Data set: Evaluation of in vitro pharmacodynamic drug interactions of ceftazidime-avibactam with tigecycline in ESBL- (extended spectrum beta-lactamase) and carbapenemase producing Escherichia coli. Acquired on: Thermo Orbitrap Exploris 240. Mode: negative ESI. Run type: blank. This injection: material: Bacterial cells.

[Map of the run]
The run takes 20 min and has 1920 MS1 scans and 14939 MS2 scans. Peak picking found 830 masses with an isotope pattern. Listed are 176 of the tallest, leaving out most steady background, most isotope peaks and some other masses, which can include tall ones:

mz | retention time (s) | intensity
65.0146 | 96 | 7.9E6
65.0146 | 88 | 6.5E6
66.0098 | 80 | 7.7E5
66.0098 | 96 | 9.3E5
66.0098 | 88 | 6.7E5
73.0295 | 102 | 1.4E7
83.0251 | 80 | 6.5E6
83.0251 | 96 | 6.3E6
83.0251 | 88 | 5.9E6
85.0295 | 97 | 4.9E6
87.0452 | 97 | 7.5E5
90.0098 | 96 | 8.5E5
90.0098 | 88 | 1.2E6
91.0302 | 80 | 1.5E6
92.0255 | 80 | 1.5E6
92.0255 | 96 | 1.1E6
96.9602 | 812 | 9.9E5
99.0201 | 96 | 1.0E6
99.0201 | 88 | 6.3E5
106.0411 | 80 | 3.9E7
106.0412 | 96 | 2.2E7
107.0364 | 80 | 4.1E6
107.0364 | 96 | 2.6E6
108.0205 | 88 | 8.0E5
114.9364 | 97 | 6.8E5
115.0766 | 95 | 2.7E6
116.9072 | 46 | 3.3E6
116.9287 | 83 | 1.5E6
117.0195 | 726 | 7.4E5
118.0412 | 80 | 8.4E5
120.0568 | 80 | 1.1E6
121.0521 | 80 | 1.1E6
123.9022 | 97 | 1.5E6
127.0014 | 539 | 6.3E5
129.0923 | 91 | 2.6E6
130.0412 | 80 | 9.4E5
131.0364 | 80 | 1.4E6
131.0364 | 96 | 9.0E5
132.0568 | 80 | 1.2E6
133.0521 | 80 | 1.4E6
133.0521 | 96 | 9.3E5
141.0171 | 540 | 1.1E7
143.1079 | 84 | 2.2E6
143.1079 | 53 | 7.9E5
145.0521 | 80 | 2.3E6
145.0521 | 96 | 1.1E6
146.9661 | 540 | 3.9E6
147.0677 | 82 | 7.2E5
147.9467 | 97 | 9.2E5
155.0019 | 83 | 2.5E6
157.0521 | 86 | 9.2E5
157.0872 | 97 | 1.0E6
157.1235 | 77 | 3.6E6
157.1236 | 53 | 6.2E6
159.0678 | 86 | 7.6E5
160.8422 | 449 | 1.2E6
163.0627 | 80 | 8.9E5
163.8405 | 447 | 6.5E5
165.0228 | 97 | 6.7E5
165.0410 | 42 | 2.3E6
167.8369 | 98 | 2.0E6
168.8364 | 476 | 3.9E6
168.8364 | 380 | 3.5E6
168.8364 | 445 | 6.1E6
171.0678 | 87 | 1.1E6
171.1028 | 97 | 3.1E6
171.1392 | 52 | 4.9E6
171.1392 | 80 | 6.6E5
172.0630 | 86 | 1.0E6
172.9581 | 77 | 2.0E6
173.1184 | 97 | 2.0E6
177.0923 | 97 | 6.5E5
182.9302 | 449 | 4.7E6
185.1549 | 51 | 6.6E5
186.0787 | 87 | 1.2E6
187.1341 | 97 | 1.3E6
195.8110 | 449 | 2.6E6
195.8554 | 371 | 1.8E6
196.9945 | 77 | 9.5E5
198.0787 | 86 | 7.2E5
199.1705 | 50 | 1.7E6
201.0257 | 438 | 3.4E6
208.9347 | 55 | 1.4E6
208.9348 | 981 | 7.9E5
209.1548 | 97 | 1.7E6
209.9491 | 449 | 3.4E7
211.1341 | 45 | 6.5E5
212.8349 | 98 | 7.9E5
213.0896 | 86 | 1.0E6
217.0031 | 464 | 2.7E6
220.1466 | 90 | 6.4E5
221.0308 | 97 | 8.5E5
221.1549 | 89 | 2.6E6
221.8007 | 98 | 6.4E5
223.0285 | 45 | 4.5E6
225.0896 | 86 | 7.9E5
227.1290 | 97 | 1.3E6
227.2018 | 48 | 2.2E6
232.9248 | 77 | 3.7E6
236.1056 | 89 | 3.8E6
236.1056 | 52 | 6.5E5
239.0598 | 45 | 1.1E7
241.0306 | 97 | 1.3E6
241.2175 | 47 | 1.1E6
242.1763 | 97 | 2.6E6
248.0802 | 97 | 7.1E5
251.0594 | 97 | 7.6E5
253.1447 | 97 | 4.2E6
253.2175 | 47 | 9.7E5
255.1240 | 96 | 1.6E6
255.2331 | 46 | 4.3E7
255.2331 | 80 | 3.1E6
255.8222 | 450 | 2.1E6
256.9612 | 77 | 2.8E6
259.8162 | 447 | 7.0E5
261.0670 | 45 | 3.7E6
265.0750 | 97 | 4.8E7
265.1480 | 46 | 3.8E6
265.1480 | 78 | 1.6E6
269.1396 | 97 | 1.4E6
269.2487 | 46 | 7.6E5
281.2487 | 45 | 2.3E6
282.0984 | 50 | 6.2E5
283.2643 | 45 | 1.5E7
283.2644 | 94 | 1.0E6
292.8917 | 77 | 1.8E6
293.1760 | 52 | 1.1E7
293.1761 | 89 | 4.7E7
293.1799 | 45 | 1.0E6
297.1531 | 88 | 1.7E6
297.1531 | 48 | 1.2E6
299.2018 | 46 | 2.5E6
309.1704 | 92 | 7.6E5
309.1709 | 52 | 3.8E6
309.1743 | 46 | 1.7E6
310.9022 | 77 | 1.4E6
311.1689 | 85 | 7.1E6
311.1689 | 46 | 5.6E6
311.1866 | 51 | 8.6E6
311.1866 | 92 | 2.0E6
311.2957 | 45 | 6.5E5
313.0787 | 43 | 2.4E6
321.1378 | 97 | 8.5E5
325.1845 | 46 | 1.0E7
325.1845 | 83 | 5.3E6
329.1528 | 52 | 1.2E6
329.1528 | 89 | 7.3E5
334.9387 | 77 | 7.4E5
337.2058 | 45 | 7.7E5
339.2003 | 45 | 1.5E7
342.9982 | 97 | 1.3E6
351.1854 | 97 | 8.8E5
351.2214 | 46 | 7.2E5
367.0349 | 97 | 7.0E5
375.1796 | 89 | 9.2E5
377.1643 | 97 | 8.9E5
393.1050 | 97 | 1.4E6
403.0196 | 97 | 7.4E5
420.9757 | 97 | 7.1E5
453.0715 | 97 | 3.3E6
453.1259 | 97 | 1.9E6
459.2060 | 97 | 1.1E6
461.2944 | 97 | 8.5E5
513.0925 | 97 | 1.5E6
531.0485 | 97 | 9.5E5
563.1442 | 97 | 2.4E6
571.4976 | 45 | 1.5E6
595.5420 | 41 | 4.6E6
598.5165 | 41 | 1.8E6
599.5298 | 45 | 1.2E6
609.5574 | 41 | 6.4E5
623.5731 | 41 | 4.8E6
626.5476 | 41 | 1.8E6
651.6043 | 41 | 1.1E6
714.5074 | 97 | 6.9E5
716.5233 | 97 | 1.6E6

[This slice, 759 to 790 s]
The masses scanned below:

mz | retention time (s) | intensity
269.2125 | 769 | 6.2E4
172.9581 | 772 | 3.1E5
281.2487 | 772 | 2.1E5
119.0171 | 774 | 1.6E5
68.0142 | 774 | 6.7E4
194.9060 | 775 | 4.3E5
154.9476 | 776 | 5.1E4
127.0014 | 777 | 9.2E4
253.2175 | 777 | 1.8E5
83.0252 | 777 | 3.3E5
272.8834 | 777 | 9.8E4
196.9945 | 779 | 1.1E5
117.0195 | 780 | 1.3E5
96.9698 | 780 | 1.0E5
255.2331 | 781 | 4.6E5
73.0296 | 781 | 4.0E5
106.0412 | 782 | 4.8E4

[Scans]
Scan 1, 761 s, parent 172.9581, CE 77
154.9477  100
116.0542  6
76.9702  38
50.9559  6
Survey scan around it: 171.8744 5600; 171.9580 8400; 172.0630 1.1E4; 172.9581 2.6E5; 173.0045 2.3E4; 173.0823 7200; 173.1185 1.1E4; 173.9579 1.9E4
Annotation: Tentative composition C2H5O5S2-. This scan alone may not settle the call. Estimated probability 0.83.
Fragment ions: 154.9477: C2H3O4S2- loss of H2O | 76.9702: CHO2S- loss of CH4O3S

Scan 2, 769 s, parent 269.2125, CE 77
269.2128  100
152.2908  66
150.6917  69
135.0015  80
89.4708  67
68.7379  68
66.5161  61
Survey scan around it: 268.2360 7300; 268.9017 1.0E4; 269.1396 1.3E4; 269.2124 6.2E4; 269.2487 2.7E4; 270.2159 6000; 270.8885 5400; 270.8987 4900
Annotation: Ion formula C16H29O3-; adduct and structure open. Possibly formed in the source. Some main peaks are unassigned, so the spectrum may be mixed.

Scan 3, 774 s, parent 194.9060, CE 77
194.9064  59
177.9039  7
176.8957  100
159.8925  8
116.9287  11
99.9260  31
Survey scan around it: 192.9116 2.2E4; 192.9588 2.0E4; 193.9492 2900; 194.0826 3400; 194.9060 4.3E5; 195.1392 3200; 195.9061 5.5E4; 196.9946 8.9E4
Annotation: Reads as inorganic or metal-containing ion. Estimated probability 0.80.

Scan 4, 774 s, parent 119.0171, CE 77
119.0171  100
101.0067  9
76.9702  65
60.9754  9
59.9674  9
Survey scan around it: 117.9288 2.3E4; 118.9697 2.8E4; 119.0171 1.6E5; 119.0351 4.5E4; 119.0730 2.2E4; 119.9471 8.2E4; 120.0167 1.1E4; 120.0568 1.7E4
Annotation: Tentative composition C4H7O2S-. Estimated probability 0.51. Class: Sulfonyls.
Fragment ions: 119.0171: precursor | 101.0067: C4H5OS- loss of H2O | 76.9702: CHO2S- loss of C3H6 | 60.9754: CHOS- loss of C3H6O

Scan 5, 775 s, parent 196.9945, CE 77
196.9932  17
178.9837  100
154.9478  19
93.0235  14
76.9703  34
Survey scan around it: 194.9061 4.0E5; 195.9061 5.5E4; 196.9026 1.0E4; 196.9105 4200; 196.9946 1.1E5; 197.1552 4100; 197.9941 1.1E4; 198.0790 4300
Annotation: Tentative composition C5H9O4S2-. This scan alone may not settle the call. Estimated probability 0.88.
Fragment ions: 196.9932: precursor | 178.9837: C5H7O3S2- loss of H2O | 154.9478: C2H3O4S2- loss of C3H6 | 76.9703: CHO2S-
Ranked candidates for C4H8O2S2 [M+HCOO]-: 0.20 1,2-dithiane-4,5-diol, OC1CSSCC1O | 0.80 not listed

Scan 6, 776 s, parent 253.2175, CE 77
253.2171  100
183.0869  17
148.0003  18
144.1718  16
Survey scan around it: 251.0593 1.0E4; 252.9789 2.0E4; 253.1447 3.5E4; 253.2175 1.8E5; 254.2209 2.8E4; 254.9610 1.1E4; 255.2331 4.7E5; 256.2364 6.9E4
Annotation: Ion formula C16H29O2-; adduct and structure open. This scan alone may not settle the call.

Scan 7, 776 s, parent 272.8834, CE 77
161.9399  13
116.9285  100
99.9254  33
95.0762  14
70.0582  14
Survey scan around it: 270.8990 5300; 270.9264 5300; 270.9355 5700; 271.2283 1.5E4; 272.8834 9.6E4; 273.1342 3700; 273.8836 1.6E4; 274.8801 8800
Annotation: Reads as inorganic or metal-containing ion. Estimated probability 0.65.

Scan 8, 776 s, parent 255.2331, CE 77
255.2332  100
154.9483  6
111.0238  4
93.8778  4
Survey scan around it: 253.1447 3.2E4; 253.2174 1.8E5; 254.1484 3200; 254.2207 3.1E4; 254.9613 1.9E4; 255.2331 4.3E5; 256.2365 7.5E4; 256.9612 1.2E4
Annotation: Ion formula C16H31O2-; adduct and structure open. This scan alone may not settle the call.

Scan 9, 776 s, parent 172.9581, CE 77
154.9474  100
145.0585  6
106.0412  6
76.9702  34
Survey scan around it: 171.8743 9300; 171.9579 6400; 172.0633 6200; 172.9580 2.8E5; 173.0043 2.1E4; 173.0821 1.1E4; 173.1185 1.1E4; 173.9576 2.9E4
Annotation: Ion formula C2H5O5S2-; adduct and structure open. This scan alone may not settle the call. Estimated probability 0.93.
Fragment ions: 154.9474: C2H3O4S2- loss of H2O | 76.9702: CHO2S- loss of CH4O3S

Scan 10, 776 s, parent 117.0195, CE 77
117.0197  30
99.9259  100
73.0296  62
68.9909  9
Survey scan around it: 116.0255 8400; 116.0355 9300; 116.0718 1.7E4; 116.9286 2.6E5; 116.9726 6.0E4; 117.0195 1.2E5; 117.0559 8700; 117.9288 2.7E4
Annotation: Ion formula C4H5O4-; adduct and structure open. This scan alone may not settle the call. The spectrum may be mixed.

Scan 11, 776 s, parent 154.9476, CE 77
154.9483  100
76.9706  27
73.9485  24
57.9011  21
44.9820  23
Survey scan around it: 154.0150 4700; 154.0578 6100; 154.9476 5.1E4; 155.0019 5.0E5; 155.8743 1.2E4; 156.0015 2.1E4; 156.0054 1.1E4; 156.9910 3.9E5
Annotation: Tentative composition C2H3O4S2-. The spectrum may be mixed.

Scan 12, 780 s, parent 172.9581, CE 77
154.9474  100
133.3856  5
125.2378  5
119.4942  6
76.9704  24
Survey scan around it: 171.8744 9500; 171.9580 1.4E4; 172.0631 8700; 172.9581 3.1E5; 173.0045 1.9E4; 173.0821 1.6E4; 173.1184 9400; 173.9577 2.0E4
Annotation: Tentative composition C2H5O5S2-. This scan alone may not settle the call. Estimated probability 0.87.
Fragment ions: 154.9474: C2H3O4S2- loss of H2O | 76.9704: CHO2S- loss of CH4O3S

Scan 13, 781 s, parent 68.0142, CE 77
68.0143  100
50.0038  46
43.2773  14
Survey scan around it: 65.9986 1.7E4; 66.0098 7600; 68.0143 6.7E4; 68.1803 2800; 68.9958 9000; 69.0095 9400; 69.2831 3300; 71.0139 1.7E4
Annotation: Ion C3H2NO-, likely [M-H]- of C3H3NO; structure open. This scan alone may not settle the call. Estimated probability 0.85.
Fragment ions: 68.0143: precursor | 50.0038: C3N- loss of H2O

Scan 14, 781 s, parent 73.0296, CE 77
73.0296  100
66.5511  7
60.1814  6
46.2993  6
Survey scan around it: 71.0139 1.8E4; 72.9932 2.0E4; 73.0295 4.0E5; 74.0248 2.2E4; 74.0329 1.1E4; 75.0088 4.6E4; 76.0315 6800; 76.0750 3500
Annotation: Tentative composition C3H5O2-. This scan alone may not settle the call.

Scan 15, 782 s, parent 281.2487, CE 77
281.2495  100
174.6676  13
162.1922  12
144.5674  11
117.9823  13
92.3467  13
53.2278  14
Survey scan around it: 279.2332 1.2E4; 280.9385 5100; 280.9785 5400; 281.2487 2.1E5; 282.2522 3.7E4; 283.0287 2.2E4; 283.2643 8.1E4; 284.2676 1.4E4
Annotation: Ion formula C18H33O2-; adduct and structure open. This scan alone may not settle the call.

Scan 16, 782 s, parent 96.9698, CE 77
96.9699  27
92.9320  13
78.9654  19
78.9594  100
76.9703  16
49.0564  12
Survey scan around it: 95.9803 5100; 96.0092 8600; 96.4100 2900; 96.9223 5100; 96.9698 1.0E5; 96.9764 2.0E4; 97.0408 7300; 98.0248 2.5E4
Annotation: Tentative composition CH2ClO3-. This scan alone may not settle the call. Estimated probability 0.85.
Fragment ions: 96.9699: precursor | 78.9594: CClO2- loss of H2O
Ranked candidates for CH3ClO3 [M-H]-: 0.18 chloromethanetriol, OC(O)(O)Cl | 0.82 not listed

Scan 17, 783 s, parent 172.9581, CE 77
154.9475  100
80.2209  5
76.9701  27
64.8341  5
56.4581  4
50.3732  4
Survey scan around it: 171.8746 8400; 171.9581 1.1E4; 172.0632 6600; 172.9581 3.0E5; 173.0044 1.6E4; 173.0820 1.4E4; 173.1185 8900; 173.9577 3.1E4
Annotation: Tentative composition C2H5O5S2-. This scan alone may not settle the call. Estimated probability 0.85.
Fragment ions: 154.9475: C2H3O4S2- loss of H2O | 76.9701: CHO2S- loss of CH4O3S

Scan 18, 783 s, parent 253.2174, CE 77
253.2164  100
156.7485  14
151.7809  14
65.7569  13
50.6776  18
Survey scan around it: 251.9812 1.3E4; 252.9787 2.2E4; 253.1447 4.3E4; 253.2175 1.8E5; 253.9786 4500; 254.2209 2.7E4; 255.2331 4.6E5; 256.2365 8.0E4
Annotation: Tentative composition C16H29O2-. This scan alone may not settle the call.

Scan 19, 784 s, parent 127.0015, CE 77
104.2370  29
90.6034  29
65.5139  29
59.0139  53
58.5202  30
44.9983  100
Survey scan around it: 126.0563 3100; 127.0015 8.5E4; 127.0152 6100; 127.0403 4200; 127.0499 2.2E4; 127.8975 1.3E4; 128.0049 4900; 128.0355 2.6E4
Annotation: Likely salt cluster ion: C3H4O4Na-. Estimated probability 0.97.

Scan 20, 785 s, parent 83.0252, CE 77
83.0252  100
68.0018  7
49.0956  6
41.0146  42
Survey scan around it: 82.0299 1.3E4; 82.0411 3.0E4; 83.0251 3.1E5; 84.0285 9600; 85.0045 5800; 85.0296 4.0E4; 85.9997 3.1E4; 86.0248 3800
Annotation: Ion C3H3N2O-, likely [M-H]- of C3H4N2O; structure open. Estimated probability 0.99.
Fragment ions: 83.0252: precursor | 68.0018: C2N2O-•
Ranked candidates for C3H4N2O [M-H]-: 0.39 N-cyanoacetamide, CC(=O)NC#N | 0.61 not listed

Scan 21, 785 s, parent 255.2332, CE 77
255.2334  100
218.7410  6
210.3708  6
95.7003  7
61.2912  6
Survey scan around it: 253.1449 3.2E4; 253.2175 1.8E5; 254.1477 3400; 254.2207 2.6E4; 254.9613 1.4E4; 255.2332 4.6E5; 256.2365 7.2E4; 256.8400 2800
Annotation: Ion formula C16H31O2-; adduct and structure open. This scan alone may not settle the call.

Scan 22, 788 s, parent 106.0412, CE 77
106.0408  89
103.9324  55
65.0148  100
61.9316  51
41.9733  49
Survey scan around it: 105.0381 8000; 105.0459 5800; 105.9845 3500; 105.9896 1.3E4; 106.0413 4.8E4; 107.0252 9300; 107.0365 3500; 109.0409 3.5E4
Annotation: Ion formula C5H4N3-; adduct and structure open. This scan alone may not settle the call.

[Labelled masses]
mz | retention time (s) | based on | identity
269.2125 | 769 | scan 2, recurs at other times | probably C16H29O3- (the spectrum may be mixed) (perhaps background, or a peak's tail)
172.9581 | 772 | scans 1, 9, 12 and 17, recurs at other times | tentatively C2H5O5S2- (perhaps background, or a peak's tail)
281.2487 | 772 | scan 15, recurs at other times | probably C18H33O2- (perhaps background, or a peak's tail)
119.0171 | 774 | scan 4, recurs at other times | tentatively C4H7O2S- (perhaps background, or a peak's tail)
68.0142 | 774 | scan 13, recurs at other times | probably C3H3NO [M-H]- (perhaps background, or a peak's tail)
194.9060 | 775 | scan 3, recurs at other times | probably an inorganic or metal-containing ion (perhaps background, or a peak's tail)
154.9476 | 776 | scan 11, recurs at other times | tentatively C2H3O4S2- (the spectrum may be mixed) (perhaps background, or a peak's tail)
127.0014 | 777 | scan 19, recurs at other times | probably a salt cluster ion (perhaps background, or a peak's tail)
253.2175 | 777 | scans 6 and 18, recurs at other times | probably C16H29O2- (perhaps background, or a peak's tail)
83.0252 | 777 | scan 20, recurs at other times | probably C3H4N2O [M-H]- (perhaps background, or a peak's tail)
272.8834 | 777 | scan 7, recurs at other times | probably an inorganic or metal-containing ion (perhaps background, or a peak's tail)
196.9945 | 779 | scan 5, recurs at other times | tentatively C5H9O4S2- (perhaps background, or a peak's tail)
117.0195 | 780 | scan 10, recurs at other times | probably C4H5O4- (the spectrum may be mixed) (perhaps background, or a peak's tail)
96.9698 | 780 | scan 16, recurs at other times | tentatively CH2ClO3- (perhaps background, or a peak's tail)
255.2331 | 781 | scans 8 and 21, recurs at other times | probably C16H31O2- (perhaps background, or a peak's tail)
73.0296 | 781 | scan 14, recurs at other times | tentatively C3H5O2- (perhaps background, or a peak's tail)
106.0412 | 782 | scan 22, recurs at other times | probably C5H4N3- (perhaps background, or a peak's tail)